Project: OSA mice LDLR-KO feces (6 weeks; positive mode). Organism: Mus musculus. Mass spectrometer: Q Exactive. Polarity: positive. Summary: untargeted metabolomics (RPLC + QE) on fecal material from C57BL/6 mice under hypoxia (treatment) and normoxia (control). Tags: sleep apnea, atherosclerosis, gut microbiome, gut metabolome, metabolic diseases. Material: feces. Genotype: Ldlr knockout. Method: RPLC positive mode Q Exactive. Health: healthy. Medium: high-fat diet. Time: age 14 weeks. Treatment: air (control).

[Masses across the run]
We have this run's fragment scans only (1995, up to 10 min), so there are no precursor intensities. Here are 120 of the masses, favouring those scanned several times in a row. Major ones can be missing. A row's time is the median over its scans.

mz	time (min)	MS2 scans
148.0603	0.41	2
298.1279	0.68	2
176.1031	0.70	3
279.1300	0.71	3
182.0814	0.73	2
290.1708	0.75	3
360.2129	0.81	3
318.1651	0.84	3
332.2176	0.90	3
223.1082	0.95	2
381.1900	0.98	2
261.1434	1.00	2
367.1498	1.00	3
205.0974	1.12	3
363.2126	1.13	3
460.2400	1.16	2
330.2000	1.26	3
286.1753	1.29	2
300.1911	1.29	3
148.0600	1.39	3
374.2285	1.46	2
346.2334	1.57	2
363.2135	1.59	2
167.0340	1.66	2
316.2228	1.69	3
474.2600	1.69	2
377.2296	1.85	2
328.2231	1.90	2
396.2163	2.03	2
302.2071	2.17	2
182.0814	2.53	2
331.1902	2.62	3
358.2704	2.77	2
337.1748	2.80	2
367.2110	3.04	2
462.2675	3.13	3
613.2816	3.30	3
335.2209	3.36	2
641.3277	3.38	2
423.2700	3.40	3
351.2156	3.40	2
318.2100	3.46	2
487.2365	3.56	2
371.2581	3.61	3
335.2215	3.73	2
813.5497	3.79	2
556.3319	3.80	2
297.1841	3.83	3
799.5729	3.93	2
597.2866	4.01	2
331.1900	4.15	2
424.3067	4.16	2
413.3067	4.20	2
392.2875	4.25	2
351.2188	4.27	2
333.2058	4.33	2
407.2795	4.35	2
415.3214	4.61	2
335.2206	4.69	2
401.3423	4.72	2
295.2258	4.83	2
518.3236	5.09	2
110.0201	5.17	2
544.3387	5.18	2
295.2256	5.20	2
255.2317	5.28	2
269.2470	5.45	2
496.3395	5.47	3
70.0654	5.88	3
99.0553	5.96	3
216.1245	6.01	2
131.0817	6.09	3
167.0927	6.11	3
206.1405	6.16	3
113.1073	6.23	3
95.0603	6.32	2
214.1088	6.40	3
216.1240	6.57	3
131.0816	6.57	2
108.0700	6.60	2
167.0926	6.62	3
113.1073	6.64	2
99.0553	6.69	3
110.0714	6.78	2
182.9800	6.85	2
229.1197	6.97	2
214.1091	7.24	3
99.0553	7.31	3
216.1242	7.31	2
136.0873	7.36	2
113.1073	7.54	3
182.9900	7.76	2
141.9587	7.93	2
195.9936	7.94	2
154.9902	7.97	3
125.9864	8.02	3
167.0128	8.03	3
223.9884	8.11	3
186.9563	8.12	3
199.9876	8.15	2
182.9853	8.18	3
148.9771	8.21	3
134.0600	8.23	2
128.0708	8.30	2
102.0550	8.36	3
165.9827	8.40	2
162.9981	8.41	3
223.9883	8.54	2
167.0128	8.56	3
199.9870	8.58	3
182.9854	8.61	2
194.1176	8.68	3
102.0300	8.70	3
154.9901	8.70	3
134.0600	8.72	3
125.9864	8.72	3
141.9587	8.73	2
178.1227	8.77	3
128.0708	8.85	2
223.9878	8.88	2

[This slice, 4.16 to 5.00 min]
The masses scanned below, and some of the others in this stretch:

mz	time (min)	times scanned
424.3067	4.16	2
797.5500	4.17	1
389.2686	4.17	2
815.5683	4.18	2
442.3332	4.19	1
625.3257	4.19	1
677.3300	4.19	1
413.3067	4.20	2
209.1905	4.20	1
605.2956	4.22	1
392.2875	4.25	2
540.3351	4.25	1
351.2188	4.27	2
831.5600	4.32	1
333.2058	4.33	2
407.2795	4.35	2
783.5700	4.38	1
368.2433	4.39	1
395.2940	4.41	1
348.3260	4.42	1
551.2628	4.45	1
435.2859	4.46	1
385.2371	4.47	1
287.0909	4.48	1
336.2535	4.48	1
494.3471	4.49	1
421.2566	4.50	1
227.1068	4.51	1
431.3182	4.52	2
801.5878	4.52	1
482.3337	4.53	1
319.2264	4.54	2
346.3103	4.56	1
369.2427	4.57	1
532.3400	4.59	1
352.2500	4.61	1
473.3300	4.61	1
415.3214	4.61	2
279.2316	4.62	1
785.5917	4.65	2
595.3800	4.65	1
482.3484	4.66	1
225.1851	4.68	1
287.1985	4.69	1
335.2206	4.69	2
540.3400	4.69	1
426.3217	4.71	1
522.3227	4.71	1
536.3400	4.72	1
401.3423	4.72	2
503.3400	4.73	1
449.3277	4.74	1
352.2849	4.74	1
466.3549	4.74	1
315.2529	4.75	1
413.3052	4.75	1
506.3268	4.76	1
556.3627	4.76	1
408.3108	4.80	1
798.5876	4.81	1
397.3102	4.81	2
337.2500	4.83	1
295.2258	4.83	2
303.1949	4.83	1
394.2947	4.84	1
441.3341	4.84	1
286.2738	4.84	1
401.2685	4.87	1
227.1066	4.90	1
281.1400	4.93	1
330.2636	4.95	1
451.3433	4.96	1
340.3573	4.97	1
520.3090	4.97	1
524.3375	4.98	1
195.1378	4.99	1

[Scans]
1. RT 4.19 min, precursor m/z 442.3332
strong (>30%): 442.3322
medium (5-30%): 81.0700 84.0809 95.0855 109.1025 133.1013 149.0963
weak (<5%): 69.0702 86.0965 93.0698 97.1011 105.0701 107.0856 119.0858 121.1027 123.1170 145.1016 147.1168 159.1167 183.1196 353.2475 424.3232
Neutral losses: H2O to 424.3232. Tentative formulas, best first: C28H44NO3+ 0.86. Top candidate: [M+H]+ of C28H43NO3. Assuming C28H44NO3+: fragments: 424.3232 C28H42NO2+, 353.2475 C24H33O2+, 159.1167 C12H15+, 149.0963 C10H13O+, 147.1168 C11H15+, 145.1016 C11H13+, 133.1013 C10H13+, 123.1170 C9H15+, 119.0858 C9H11+, 107.0856 C8H11+, 105.0701 C8H9+, 97.1011 C7H13+, 95.0855 C7H11+, 93.0698 C7H9+, 86.0965 C5H12N+, 84.0809 C5H10N+, 81.0700 C6H9+, 69.0702 C5H9+. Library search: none. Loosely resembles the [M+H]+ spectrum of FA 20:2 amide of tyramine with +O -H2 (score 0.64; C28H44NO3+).

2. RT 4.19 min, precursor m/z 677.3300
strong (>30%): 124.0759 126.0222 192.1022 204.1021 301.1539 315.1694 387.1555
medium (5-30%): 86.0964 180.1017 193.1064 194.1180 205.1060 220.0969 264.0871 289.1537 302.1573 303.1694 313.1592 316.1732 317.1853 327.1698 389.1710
Small ions: 86.0964 C5H12N+. Formula: undetermined. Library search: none.

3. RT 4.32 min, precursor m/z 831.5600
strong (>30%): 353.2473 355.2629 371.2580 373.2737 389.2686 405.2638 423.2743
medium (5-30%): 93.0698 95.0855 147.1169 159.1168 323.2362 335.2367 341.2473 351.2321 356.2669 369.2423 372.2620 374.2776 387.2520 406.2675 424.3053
Best ion formula, uncertain: C48H79O11+. This ion alone may not settle the call. (p = 0.73).
Peak formulas, by exact mass: 423.2743 = C24H39O6+; 405.2638 = C24H37O5+; 389.2686 = C24H37O4+; 387.2520 = C24H35O4+; 373.2737 = C24H37O3+; 371.2580 = C24H35O3+; 369.2423 = C24H33O3+; 355.2629 = C24H35O2+; 353.2473 = C24H33O2+; 351.2321 = C24H31O2+; 341.2473 = C23H33O2+; 335.2367 = C24H31O+; 323.2362 = C23H31O+; 159.1168 = C12H15+; 147.1169 = C11H15+; 95.0855 = C7H11+; 93.0698 = C7H9+

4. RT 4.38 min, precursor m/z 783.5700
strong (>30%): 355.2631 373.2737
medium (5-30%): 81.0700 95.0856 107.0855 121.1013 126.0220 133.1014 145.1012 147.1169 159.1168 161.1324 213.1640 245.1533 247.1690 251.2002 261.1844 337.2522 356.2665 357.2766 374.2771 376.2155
Small ions: 161.1324 C12H17+, 159.1168 C12H15+, 147.1169 C11H15+, 145.1012 C11H13+, 133.1014 C10H13+, 121.1013 C9H13+, 107.0855 C8H11+, 95.0856 C7H11+, 81.0700 C6H9+. Formula: undetermined. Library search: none.

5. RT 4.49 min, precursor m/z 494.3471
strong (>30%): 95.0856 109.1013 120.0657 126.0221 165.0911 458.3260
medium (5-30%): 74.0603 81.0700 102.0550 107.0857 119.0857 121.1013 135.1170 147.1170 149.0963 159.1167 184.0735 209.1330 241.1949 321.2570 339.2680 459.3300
Likely Thr-UDCA, CC(O)C(NC(=O)CCC(C)C1CCC2C3C(O)CC4CC(O)CCC4(C)C3CCC12C)C(=O)O or a close isomer (C28H47NO6, [M+H]+). (p = 0.79). Likely class: Steroids and steroid derivatives.
Peak formulas, by exact mass: 458.3260 = C28H44NO4+ (2 H2O lost); 241.1949 = C18H25+; 209.1330 = C16H17+; 165.0911 = C10H13O2+; 159.1167 = C12H15+; 149.0963 = C10H13O+; 147.1170 = C11H15+; 135.1170 = C10H15+; 121.1013 = C9H13+; 120.0657 = C4H10NO3+; 119.0857 = C9H11+; 109.1013 = C8H13+; 107.0857 = C8H11+; 102.0550 = C4H8NO2+; 95.0856 = C7H11+; 81.0700 = C6H9+; 74.0603 = C3H8NO+

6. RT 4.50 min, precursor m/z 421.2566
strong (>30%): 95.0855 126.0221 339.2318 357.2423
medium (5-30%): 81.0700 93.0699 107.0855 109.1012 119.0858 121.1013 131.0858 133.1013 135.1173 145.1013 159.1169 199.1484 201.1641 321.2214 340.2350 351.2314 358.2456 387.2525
Ion formula C24H37O6+; adduct and structure open. (p = 1.00). Likely class: Steroids and steroid derivatives.
Peak formulas, by exact mass: 357.2423 = C23H33O3+ (CH2O2 + H2O lost); 339.2318 = C23H31O2+; 321.2214 = C23H29O+; 201.1641 = C15H21+; 199.1484 = C15H19+; 159.1169 = C12H15+; 145.1013 = C11H13+; 135.1173 = C10H15+; 133.1013 = C10H13+; 131.0858 = C10H11+; 121.1013 = C9H13+; 119.0858 = C9H11+; 109.1012 = C8H13+; 107.0855 = C8H11+; 95.0855 = C7H11+; 93.0699 = C7H9+; 81.0700 = C6H9+

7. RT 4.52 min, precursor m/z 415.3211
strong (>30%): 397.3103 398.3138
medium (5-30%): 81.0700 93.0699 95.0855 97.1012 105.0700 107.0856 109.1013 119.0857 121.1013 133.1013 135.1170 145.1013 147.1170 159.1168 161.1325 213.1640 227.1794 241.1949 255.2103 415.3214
[M+H-2H2O]+ of trihydroxycholestanoic acid (C27H46O5); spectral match. O=C(O)C(C)CCCC(C)C1CCC2C3C(O)CC4CC(O)CCC4(C)C3CC(O)C12C. Class: Steroids and steroid derivatives.
Peak formulas, by exact mass: 415.3214 = C27H43O3+ precursor; 397.3103 = C27H41O2+ (H2O lost); 255.2103 = C19H27+ (C8H16O3 lost); 241.1949 = C18H25+ (C9H18O3 lost); 227.1794 = C17H23+ (C10H20O3 lost); 213.1640 = C16H21+; 161.1325 = C12H17+; 159.1168 = C12H15+; 147.1170 = C11H15+; 145.1013 = C11H13+; 135.1170 = C10H15+; 133.1013 = C10H13+; 121.1013 = C9H13+; 119.0857 = C9H11+; 109.1013 = C8H13+; 107.0856 = C8H11+; 105.0700 = C8H9+; 95.0855 = C7H11+

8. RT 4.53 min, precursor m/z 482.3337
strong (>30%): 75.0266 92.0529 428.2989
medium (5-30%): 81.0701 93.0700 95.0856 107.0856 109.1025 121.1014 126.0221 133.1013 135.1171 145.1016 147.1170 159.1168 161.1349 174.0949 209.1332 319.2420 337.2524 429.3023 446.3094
Likely formula C27H47NO4S ([M+H]+, ion C27H48NO4S+). (p = 0.96). Likely class: Steroids and steroid derivatives.
Peak formulas, by exact mass: 446.3094 = C27H44NO2S+ (2 H2O lost); 428.2989 = C27H42NOS+ (3 H2O lost); 337.2524 = C24H33O+; 319.2420 = C24H31+; 209.1332 = C16H17+; 174.0949 = C8H16NOS+; 161.1349 = C9H21S+; 159.1168 = C12H15+; 147.1170 = C11H15+; 145.1016 = C11H13+; 135.1171 = C10H15+; 133.1013 = C10H13+; 126.0221 = C2H8NO3S+; 121.1014 = C9H13+; 107.0856 = C8H11+; 95.0856 = C7H11+; 93.0700 = C7H9+; 92.0529 = C3H10NS+; 81.0701 = C6H9+; 75.0266 = C3H7S+
Possible structures for C27H47NO4S [M+H]+ (probability): CSCCNC(=O)CCC(C)C1CCC2C3C(O)CC4CC(O)CCC4(C)C3CC(O)C12C (45%); CSCCNC(=O)CCC(C)C1CCC2C3C(O)C(O)C4CC(O)CCC4(C)C3CCC12C (14%); CSCCNC(=O)CCC(C)C1C(O)CC2C3C(O)CC4CC(O)CCC4(C)C3CCC21C (in silico) (3%); not listed (38%)

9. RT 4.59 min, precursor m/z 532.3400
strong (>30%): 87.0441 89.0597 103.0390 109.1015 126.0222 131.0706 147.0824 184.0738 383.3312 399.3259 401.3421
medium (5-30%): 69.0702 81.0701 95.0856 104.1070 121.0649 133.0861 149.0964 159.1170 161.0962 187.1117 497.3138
Level 3: LPC 19:3 | C27H50NO7P | [M+H]+. The chain is known only by its carbons and double bonds.
Peak formulas, by exact mass: 187.1117 = C13H15O+; 184.0738 = C5H15NO4P+; 161.0962 = C11H13O+; 159.1170 = C12H15+; 149.0964 = C10H13O+; 131.0706 = C6H11O3+; 121.0649 = C8H9O+; 109.1015 = C8H13+; 104.1070 = C5H14NO+; 103.0390 = C4H7O3+; 95.0856 = C7H11+; 87.0441 = C4H7O2+; 81.0701 = C6H9+; 69.0702 = C5H9+

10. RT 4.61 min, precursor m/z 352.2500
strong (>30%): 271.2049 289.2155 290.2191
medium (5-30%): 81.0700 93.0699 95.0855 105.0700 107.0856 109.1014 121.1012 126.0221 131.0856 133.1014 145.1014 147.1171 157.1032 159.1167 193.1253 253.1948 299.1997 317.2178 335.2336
Likely formula C20H30O4 ([M+NH4]+, ion C20H34NO4+). (p = 0.96).
Peak formulas, by exact mass: 299.1997 = C20H27O2+ (2 H2O + NH3 lost); 289.2155 = C19H29O2+ (CH5NO2 lost); 271.2049 = C19H27O+; 253.1948 = C19H25+; 159.1167 = C12H15+ (C8H19NO4 lost); 147.1171 = C11H15+; 145.1014 = C11H13+; 133.1014 = C10H13+; 131.0856 = C10H11+; 121.1012 = C9H13+; 109.1014 = C8H13+; 107.0856 = C8H11+; 105.0700 = C8H9+; 95.0855 = C7H11+; 93.0699 = C7H9+; 81.0700 = C6H9+

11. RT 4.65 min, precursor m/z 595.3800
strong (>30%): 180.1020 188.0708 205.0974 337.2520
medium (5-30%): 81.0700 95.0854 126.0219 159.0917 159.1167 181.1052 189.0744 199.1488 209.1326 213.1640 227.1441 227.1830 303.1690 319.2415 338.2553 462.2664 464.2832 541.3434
Small ions: 159.1167 C12H15+, 159.0917 C10H11N2+, 95.0854 C7H11+, 81.0700 C6H9+. Formula: undetermined. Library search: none.

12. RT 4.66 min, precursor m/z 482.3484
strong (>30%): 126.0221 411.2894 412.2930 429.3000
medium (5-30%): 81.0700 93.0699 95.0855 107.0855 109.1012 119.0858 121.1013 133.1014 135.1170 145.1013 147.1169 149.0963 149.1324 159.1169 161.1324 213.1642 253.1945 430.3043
Likely formula C27H44O6 ([M+NH4]+, ion C27H48NO6+). (p = 0.97). Likely class: Steroids and steroid derivatives.
Peak formulas, by exact mass: 429.3000 = C27H41O4+ (2 H2O + NH3 lost); 411.2894 = C27H39O3+; 253.1945 = C19H25+; 213.1642 = C16H21+; 161.1324 = C12H17+; 159.1169 = C12H15+; 149.1324 = C11H17+; 149.0963 = C10H13O+; 147.1169 = C11H15+; 145.1013 = C11H13+; 135.1170 = C10H15+; 133.1014 = C10H13+; 121.1013 = C9H13+; 119.0858 = C9H11+; 109.1012 = C8H13+; 107.0855 = C8H11+; 95.0855 = C7H11+; 93.0699 = C7H9+; 81.0700 = C6H9+

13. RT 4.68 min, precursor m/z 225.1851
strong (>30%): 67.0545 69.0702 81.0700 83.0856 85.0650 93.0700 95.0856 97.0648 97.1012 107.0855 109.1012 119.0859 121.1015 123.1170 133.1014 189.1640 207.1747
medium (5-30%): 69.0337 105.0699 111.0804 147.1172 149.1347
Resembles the [M+H-H2O]+ spectrum of 12-Hydroxy lauric acid (O=C(O)CCCCCCCCCCCO, m/z 199.1693); the precursor differs by +C2H2. Ion formula C14H25O2+. Most simply C2H2 more (two carbons and a double bond), position undetermined. The formula is firmer than the structure.
Peak formulas, by exact mass: 207.1747 = C14H23O+ (H2O lost); 189.1640 = C14H21+ (2 H2O lost); 147.1172 = C11H15+; 123.1170 = C9H15+ (C5H10O2 lost); 121.1015 = C9H13+ (C5H12O2 lost); 119.0859 = C9H11+; 111.0804 = C7H11O+ (C7H14O lost); 109.1012 = C8H13+ (C6H12O2 lost); 107.0855 = C8H11+ (C6H14O2 lost); 105.0699 = C8H9+; 97.1012 = C7H13+ (C7H12O2 lost); 97.0648 = C6H9O+ (C8H16O lost); 95.0856 = C7H11+ (C7H14O2 lost); 93.0700 = C7H9+ (C7H16O2 lost); 85.0650 = C5H9O+ (C9H16O lost); 83.0856 = C6H11+ (C8H14O2 lost); 81.0700 = C6H9+ (C8H16O2 lost); 69.0702 = C5H9+ (C9H16O2 lost); 69.0337 = C4H5O+ (C10H20O lost); 67.0545 = C5H7+ (C9H18O2 lost)

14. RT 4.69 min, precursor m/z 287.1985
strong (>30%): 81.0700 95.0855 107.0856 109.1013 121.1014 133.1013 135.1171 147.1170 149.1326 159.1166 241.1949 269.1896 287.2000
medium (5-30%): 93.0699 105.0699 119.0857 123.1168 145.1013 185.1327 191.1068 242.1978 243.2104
Ion formula C19H27O2+; adduct and structure open. (p = 1.00).
Peak formulas, by exact mass: 287.2000 = C19H27O2+ precursor; 269.1896 = C19H25O+ (H2O lost); 243.2104 = C18H27+ (CO2 lost); 241.1949 = C18H25+ (CH2O2 lost); 191.1068 = C12H15O2+ (C7H12 lost); 185.1327 = C14H17+ (C5H10O2 lost); 159.1166 = C12H15+ (C7H12O2 lost); 149.1326 = C11H17+ (C8H10O2 lost); 147.1170 = C11H15+ (C8H12O2 lost); 145.1013 = C11H13+ (C8H14O2 lost); 135.1171 = C10H15+ (C9H12O2 lost); 133.1013 = C10H13+ (C9H14O2 lost); 123.1168 = C9H15+ (C10H12O2 lost); 121.1014 = C9H13+ (C10H14O2 lost); 119.0857 = C9H11+ (C10H16O2 lost); 109.1013 = C8H13+ (C11H14O2 lost); 107.0856 = C8H11+ (C11H16O2 lost); 105.0699 = C8H9+ (C11H18O2 lost); 95.0855 = C7H11+ (C12H16O2 lost); 93.0699 = C7H9+ (C12H18O2 lost); 81.0700 = C6H9+

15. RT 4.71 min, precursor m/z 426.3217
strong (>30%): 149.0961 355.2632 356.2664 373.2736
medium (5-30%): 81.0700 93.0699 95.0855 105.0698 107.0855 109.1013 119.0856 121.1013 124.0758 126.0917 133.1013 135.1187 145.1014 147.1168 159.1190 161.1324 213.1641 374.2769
Ion formula C24H44NO5+; adduct and structure open. (p = 1.00). Likely class: Steroids and steroid derivatives.
Peak formulas, by exact mass: 373.2736 = C24H37O3+ (2 H2O + NH3 lost); 355.2632 = C24H35O2+; 213.1641 = C16H21+; 161.1324 = C12H17+; 149.0961 = C10H13O+; 147.1168 = C11H15+; 145.1014 = C11H13+; 133.1013 = C10H13+; 121.1013 = C9H13+; 119.0856 = C9H11+; 109.1013 = C8H13+; 107.0855 = C8H11+; 105.0698 = C8H9+; 95.0855 = C7H11+; 93.0699 = C7H9+; 81.0700 = C6H9+

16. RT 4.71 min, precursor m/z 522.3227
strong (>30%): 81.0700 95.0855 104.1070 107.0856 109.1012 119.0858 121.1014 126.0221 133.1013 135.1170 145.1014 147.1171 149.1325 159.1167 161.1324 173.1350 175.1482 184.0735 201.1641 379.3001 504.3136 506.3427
Level 3: related to the [M+H-2H2O]+ ion of Taurochenodeoxycholic acid, CC(CCC(=O)NCCS(=O)(=O)O)C1CCC2C3C(O)CC4CC(O)CCC4(C)C3CCC12C, with +C3H6O (+58.0419 Da). That gives C29H48NO5S+. The link is tentative.
Peak formulas, by exact mass: 379.3001 = C27H39O+; 201.1641 = C15H21+; 175.1482 = C13H19+; 173.1350 = C10H21S+; 161.1324 = C12H17+; 159.1167 = C12H15+; 149.1325 = C11H17+; 147.1171 = C11H15+; 145.1014 = C11H13+; 135.1170 = C10H15+; 133.1013 = C10H13+; 126.0221 = C2H8NO3S+; 121.1014 = C9H13+; 119.0858 = C9H11+; 109.1012 = C8H13+; 107.0856 = C8H11+; 95.0855 = C7H11+; 81.0700 = C6H9+

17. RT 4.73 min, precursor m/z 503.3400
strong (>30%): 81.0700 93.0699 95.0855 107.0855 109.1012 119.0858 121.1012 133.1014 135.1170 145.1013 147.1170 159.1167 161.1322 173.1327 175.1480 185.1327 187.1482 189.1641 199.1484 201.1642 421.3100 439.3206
Likely formula C30H46O6 ([M+H]+, ion C30H47O6+). (p = 0.93). Likely class: Prenol lipids.
Peak formulas, by exact mass: 439.3206 = C29H43O3+ (CH2O2 + H2O lost); 421.3100 = C29H41O2+; 201.1642 = C15H21+; 199.1484 = C15H19+; 189.1641 = C14H21+; 187.1482 = C14H19+; 185.1327 = C14H17+; 175.1480 = C13H19+; 173.1327 = C13H17+; 161.1322 = C12H17+; 159.1167 = C12H15+; 147.1170 = C11H15+; 145.1013 = C11H13+; 135.1170 = C10H15+; 133.1014 = C10H13+; 121.1012 = C9H13+; 119.0858 = C9H11+; 109.1012 = C8H13+; 107.0855 = C8H11+; 95.0855 = C7H11+; 93.0699 = C7H9+; 81.0700 = C6H9+

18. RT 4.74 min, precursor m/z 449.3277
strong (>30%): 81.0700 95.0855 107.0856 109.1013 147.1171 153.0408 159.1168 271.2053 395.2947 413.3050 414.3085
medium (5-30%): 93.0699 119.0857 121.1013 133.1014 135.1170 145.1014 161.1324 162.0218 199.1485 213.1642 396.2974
Ion formula C27H45O5+; adduct and structure open. (p = 1.00). Likely class: Steroids and steroid derivatives.
Peak formulas, by exact mass: 413.3050 = C27H41O3+ (2 H2O lost); 395.2947 = C27H39O2+ (3 H2O lost); 271.2053 = C19H27O+ (C8H18O4 lost); 213.1642 = C16H21+; 199.1485 = C15H19+; 161.1324 = C12H17+; 159.1168 = C12H15+; 147.1171 = C11H15+; 145.1014 = C11H13+; 135.1170 = C10H15+; 133.1014 = C10H13+; 121.1013 = C9H13+; 119.0857 = C9H11+; 109.1013 = C8H13+; 107.0856 = C8H11+; 95.0855 = C7H11+; 93.0699 = C7H9+; 81.0700 = C6H9+

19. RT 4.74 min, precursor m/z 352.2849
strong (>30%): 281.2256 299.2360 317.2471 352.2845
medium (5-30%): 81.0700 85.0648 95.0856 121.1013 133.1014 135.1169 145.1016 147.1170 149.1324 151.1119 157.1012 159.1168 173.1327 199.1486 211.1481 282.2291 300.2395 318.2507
Ion formula C21H38NO3+; adduct and structure open. (p = 1.00). Likely class: Steroids and steroid derivatives.
Peak formulas, by exact mass: 352.2845 = C21H38NO3+ precursor; 317.2471 = C21H33O2+ (H2O + NH3 lost); 299.2360 = C21H31O+ (2 H2O + NH3 lost); 281.2256 = C21H29+; 173.1327 = C13H17+; 159.1168 = C12H15+; 157.1012 = C12H13+; 151.1119 = C10H15O+; 149.1324 = C11H17+; 147.1170 = C11H15+; 145.1016 = C11H13+; 135.1169 = C10H15+; 133.1014 = C10H13+; 121.1013 = C9H13+; 95.0856 = C7H11+; 85.0648 = C5H9O+; 81.0700 = C6H9+

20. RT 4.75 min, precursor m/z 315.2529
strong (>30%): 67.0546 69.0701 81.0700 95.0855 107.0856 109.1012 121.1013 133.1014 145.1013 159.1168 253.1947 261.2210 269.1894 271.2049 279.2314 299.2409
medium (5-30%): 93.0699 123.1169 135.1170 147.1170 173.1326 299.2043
Likely formula C18H34O4 ([M+H]+, ion C18H35O4+). (p = 0.91). Likely class: Fatty Acyls.
Peak formulas, by exact mass: 279.2314 = C18H31O2+ (2 H2O lost); 261.2210 = C18H29O+ (3 H2O lost); 173.1326 = C13H17+; 159.1168 = C12H15+; 147.1170 = C11H15+; 145.1013 = C11H13+; 135.1170 = C10H15+; 133.1014 = C10H13+; 123.1169 = C9H15+ (C9H20O4 lost); 121.1013 = C9H13+; 109.1012 = C8H13+; 107.0856 = C8H11+; 95.0855 = C7H11+; 93.0699 = C7H9+; 81.0700 = C6H9+; 69.0701 = C5H9+; 67.0546 = C5H7+

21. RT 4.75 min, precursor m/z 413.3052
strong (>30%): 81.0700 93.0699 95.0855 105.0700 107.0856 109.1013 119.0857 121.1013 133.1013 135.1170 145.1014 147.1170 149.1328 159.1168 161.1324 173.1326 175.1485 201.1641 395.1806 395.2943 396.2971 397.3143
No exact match. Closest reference: Asiatic Acid, CC1CCC2(C(=O)O)CCC3(C)C(=CCC4C5(C)CC(O)C(O)C(C)(CO)C5CCC43C)C2C1C ([M+H-H2O]+ 471.3469), shifted by -58.0419 (-C3H6O). Ion formula C27H41O3+. The scaffold is a hypothesis.
Peak formulas, by exact mass: 395.2943 = C27H39O2+ (H2O lost); 201.1641 = C15H21+; 175.1485 = C13H19+; 173.1326 = C13H17+; 161.1324 = C12H17+; 159.1168 = C12H15+; 149.1328 = C11H17+; 147.1170 = C11H15+; 145.1014 = C11H13+; 135.1170 = C10H15+; 133.1013 = C10H13+; 121.1013 = C9H13+; 119.0857 = C9H11+; 109.1013 = C8H13+; 107.0856 = C8H11+; 105.0700 = C8H9+; 95.0855 = C7H11+; 93.0699 = C7H9+; 81.0700 = C6H9+

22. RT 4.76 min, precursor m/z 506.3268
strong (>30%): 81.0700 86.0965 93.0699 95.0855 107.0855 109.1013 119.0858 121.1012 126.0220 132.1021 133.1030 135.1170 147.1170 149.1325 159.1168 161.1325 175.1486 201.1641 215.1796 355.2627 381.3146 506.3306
Ion formula C29H48NO4S+; adduct and structure open. (p = 0.98). Likely class: Steroids and steroid derivatives.
Peak formulas, by exact mass: 506.3306 = C29H48NO4S+ precursor; 381.3146 = C27H41O+ (C2H7NO3S lost); 355.2627 = C24H35O2+ (C5H13NO2S lost); 215.1796 = C16H23+; 201.1641 = C15H21+; 175.1486 = C13H19+; 161.1325 = C12H17+; 159.1168 = C12H15+; 149.1325 = C11H17+; 147.1170 = C11H15+; 135.1170 = C10H15+; 132.1021 = C6H14NO2+; 126.0220 = C2H8NO3S+; 121.1012 = C9H13+; 119.0858 = C9H11+; 109.1013 = C8H13+; 107.0855 = C8H11+; 95.0855 = C7H11+; 93.0699 = C7H9+; 86.0965 = C5H12N+; 81.0700 = C6H9+

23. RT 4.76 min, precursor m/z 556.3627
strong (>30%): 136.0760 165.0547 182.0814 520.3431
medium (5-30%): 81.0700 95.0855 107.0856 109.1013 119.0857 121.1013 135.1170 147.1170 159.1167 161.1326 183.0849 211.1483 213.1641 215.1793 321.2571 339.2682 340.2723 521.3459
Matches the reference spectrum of Tyr-DCA. Formula C33H49NO6, ion [M+H]+, structure CC(CCC(=O)NC(Cc1ccc(O)cc1)C(=O)O)C1CCC2C3CCC4CC(O)CCC4(C)C3CC(O)C12C. Ambiguous: Tyr-CDCA (CC(CCC(=O)NC(Cc1ccc(O)cc1)C(=O)O)C1CCC2C3C(O)CC4CC(O)CCC4(C)C3CCC12C) fits too.
Peak formulas, by exact mass: 520.3431 = C33H46NO4+ (2 H2O lost); 339.2682 = C24H35O+; 321.2571 = C24H33+; 215.1793 = C16H23+; 213.1641 = C16H21+; 211.1483 = C16H19+; 182.0814 = C9H12NO3+; 165.0547 = C9H9O3+; 161.1326 = C12H17+; 159.1167 = C12H15+; 147.1170 = C11H15+; 136.0760 = C8H10NO+; 135.1170 = C10H15+; 121.1013 = C9H13+; 119.0857 = C9H11+; 109.1013 = C8H13+; 107.0856 = C8H11+; 95.0855 = C7H11+; 81.0700 = C6H9+

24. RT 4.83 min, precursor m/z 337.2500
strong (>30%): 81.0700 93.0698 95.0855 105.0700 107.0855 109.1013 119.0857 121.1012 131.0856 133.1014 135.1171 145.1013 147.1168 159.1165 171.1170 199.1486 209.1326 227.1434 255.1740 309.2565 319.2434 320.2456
Ion formula C24H33O+; adduct and structure open. (p = 0.92).
Peak formulas, by exact mass: 319.2434 = C24H31+ (H2O lost); 309.2565 = C23H33+ (CO lost); 255.1740 = C18H23O+ (C6H10 lost); 227.1434 = C16H19O+ (C8H14 lost); 209.1326 = C16H17+ (C8H16O lost); 199.1486 = C15H19+ (C9H14O lost); 171.1170 = C13H15+ (C11H18O lost); 159.1165 = C12H15+ (C12H18O lost); 147.1168 = C11H15+ (C13H18O lost); 145.1013 = C11H13+ (C13H20O lost); 135.1171 = C10H15+; 133.1014 = C10H13+; 131.0856 = C10H11+; 121.1012 = C9H13+; 119.0857 = C9H11+; 109.1013 = C8H13+; 107.0855 = C8H11+; 105.0700 = C8H9+; 95.0855 = C7H11+; 93.0698 = C7H9+; 81.0700 = C6H9+

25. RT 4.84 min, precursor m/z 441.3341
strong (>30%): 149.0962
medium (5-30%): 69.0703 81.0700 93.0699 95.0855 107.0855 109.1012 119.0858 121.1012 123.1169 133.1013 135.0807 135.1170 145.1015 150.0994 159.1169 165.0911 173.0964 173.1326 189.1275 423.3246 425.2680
Ion formula C29H45O3+; adduct and structure open. (p = 1.00).
Peak formulas, by exact mass: 423.3246 = C29H43O2+ (H2O lost); 189.1275 = C13H17O+; 173.1326 = C13H17+; 173.0964 = C12H13O+; 165.0911 = C10H13O2+; 159.1169 = C12H15+; 149.0962 = C10H13O+; 145.1015 = C11H13+; 135.1170 = C10H15+; 135.0807 = C9H11O+; 133.1013 = C10H13+; 123.1169 = C9H15+; 121.1012 = C9H13+; 119.0858 = C9H11+; 109.1012 = C8H13+; 107.0855 = C8H11+; 95.0855 = C7H11+; 93.0699 = C7H9+; 81.0700 = C6H9+; 69.0703 = C5H9+
Possible structures (probability): 13'-hydroxy-alpha-tocotrienol, CC(=CCCC(C)=CCCC(C)=CCCC1(C)CCc2c(C)c(O)c(C)c(C)c2O1)CO as [M+H]+ (10%); CC(C)C1=C2C3CCC4C(C)(CCC5C(C)(C)C(O)CCC54C)C3CCC2(C=O)CC1=O as [M+H]+ (6%); CC(=CCCC(C)=CCCC(C)=CCCC(C)(O)CCc1c(C)c(O)c(C)c(C)c1O)CO as [M+H-H2O]+ (4%); CC1C(=O)CCC2C3(C)CCC4CC5CC(C)(C)CCC5(C)CC4(C)C3C(=O)CC12C=O as [M+H]+ (3%); not listed (77%)

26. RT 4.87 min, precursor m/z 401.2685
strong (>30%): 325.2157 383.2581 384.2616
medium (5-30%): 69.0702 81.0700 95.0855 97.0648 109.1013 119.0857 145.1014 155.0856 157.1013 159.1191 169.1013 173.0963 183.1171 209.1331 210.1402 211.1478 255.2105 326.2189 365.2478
Ion formula C25H37O4+; adduct and structure open. (p = 1.00).
Peak formulas, by exact mass: 383.2581 = C25H35O3+ (H2O lost); 365.2478 = C25H33O2+ (2 H2O lost); 325.2157 = C22H29O2+ (C3H8O2 lost); 255.2105 = C19H27+ (C6H10O4 lost); 211.1478 = C16H19+ (C9H18O4 lost); 210.1402 = C16H18+•; 209.1331 = C16H17+ (C9H20O4 lost); 183.1171 = C14H15+; 173.0963 = C12H13O+; 169.1013 = C13H13+; 157.1013 = C12H13+; 155.0856 = C12H11+; 145.1014 = C11H13+; 119.0857 = C9H11+; 109.1013 = C8H13+; 97.0648 = C6H9O+; 95.0855 = C7H11+; 81.0700 = C6H9+; 69.0702 = C5H9+
Possible structures for C25H36O4 [M+H]+ (probability): Cyclocitrinol, CC(O)C=CC(C)(O)C1CCC2C3=CC(=O)C4CC(=CCC(O)C4)C3CCC21C (8%); Neocyclocitrinol C, CC(=CC(O)C(C)O)C1CCC2C3=CC(=O)C4CC(=CCC(O)C4)C3CCC12C (7%); Isocyclocitrinol B, CC=CC(O)C(C)(O)C1CCC2C3=CC(=O)C4CC(=CCC(O)C4)C3CCC21C (5%); not listed (80%)

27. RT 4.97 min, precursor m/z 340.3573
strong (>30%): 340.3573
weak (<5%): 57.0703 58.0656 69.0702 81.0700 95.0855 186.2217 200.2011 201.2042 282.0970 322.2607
Ion formula C22H46NO+; adduct and structure open. (p = 1.00).
Peak formulas, by exact mass: 340.3573 = C22H46NO+ precursor; 200.2011 = C12H26NO+ (C10H20 lost); 186.2217 = C12H28N+ (C10H18O lost); 95.0855 = C7H11+; 81.0700 = C6H9+; 69.0702 = C5H9+; 58.0656 = C3H8N+; 57.0703 = C4H9+

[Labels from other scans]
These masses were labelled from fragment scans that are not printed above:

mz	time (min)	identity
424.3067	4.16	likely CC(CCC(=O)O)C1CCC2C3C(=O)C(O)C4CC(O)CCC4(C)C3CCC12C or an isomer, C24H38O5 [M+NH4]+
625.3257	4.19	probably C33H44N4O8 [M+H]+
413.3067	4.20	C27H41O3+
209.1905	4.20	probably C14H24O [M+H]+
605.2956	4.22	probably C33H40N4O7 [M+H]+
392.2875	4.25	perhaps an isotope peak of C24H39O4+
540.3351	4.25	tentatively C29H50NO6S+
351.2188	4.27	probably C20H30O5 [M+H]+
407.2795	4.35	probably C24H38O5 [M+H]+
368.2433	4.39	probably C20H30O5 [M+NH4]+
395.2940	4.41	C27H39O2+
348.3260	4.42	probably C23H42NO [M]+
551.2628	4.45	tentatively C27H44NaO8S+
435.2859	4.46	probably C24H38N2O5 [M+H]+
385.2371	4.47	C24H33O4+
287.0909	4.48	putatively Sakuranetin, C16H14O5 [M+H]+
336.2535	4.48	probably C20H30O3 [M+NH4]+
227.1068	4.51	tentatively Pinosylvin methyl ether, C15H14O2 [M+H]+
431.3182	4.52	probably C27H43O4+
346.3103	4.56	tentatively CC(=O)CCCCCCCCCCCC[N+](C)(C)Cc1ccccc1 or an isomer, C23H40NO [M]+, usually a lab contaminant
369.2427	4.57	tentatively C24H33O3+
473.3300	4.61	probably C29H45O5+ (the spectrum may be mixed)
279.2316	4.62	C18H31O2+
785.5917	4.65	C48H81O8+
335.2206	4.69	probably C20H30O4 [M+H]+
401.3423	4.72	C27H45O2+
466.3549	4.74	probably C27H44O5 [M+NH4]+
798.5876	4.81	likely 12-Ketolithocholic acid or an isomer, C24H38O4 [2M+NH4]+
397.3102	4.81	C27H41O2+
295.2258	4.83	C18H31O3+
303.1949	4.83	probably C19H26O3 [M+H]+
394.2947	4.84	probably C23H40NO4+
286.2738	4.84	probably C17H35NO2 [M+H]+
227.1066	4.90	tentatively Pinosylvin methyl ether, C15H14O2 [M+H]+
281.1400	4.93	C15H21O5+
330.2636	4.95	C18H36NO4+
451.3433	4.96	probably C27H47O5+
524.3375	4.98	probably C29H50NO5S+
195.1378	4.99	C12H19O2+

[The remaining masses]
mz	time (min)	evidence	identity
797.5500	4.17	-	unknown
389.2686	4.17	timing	probably [M+H-H2O]+ of the molecule that gives 424.3067 (C24H38O5)
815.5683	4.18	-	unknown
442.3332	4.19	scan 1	unknown
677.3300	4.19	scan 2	unknown
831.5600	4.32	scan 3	tentatively C48H79O11+
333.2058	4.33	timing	probably [M+H-H2O]+ of the molecule that gives 351.2188 (C20H30O5)
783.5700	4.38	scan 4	unknown
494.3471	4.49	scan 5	likely Thr-UDCA or an isomer, C28H47NO6 [M+H]+
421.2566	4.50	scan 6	C24H37O6+
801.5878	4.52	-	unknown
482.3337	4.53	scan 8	probably C27H47NO4S [M+H]+
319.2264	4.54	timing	probably [M+H]+ of the molecule that gives 336.2535 (C20H30O3)
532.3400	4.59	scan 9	LPC 19:3, C27H50NO7P [M+H]+
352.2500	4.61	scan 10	probably C20H30O4 [M+NH4]+
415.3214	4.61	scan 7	putatively trihydroxycholestanoic acid, C27H46O5 [M+H-2H2O]+
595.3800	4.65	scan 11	unknown
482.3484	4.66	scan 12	probably C27H44O6 [M+NH4]+
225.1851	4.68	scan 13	C14H25O2+
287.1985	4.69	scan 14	C19H27O2+
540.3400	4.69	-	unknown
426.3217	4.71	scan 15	C24H44NO5+
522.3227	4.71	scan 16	C29H48NO5S+
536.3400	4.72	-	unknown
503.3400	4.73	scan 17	probably C30H46O6 [M+H]+
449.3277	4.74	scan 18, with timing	probably [M+H]+ of the molecule that gives 466.3549 (C27H44O5)
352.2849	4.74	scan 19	C21H38NO3+
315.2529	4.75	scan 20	probably C18H34O4 [M+H]+
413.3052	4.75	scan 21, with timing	probably [M+H-2H2O]+ of the molecule that gives 466.3549 (C27H44O5)
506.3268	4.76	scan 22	C29H48NO4S+
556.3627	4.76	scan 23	putatively Tyr-DCA or an isomer, C33H49NO6 [M+H]+
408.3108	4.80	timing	probably [M+NH4]+ of the molecule that gives 798.5876 (likely 12-Ketolithocholic acid or an isomer)
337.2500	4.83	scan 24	C24H33O+
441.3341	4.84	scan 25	C29H45O3+
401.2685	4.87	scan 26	C25H37O4+
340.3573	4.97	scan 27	C22H46NO+
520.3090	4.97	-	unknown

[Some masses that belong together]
- At 4.16 min, 2 masses probably come from one molecule, likely CC(CCC(=O)O)C1CCC2C3C(=O)C(O)C4CC(O)CCC4(C)C3CCC12C or an isomer (C24H38O5): 424.3067 [M+NH4]+ and 389.2686 [M+H-H2O]+.
- At 4.27 min, 2 masses probably come from one molecule, C20H30O5: 351.2188 [M+H]+ and 333.2058 [M+H-H2O]+.
- At 4.48 min, 2 masses probably come from one molecule, C20H30O3: 336.2535 [M+NH4]+ and 319.2264 [M+H]+.
- At 4.74 min, 3 masses probably come from one molecule, C27H44O5: 466.3549 [M+NH4]+, 449.3277 [M+H]+ and 413.3052 [M+H-2H2O]+.
- At 4.81 min, 2 masses probably come from one molecule, likely 12-Ketolithocholic acid or an isomer (C24H38O4): 798.5876 [2M+NH4]+ and 408.3108 [M+NH4]+.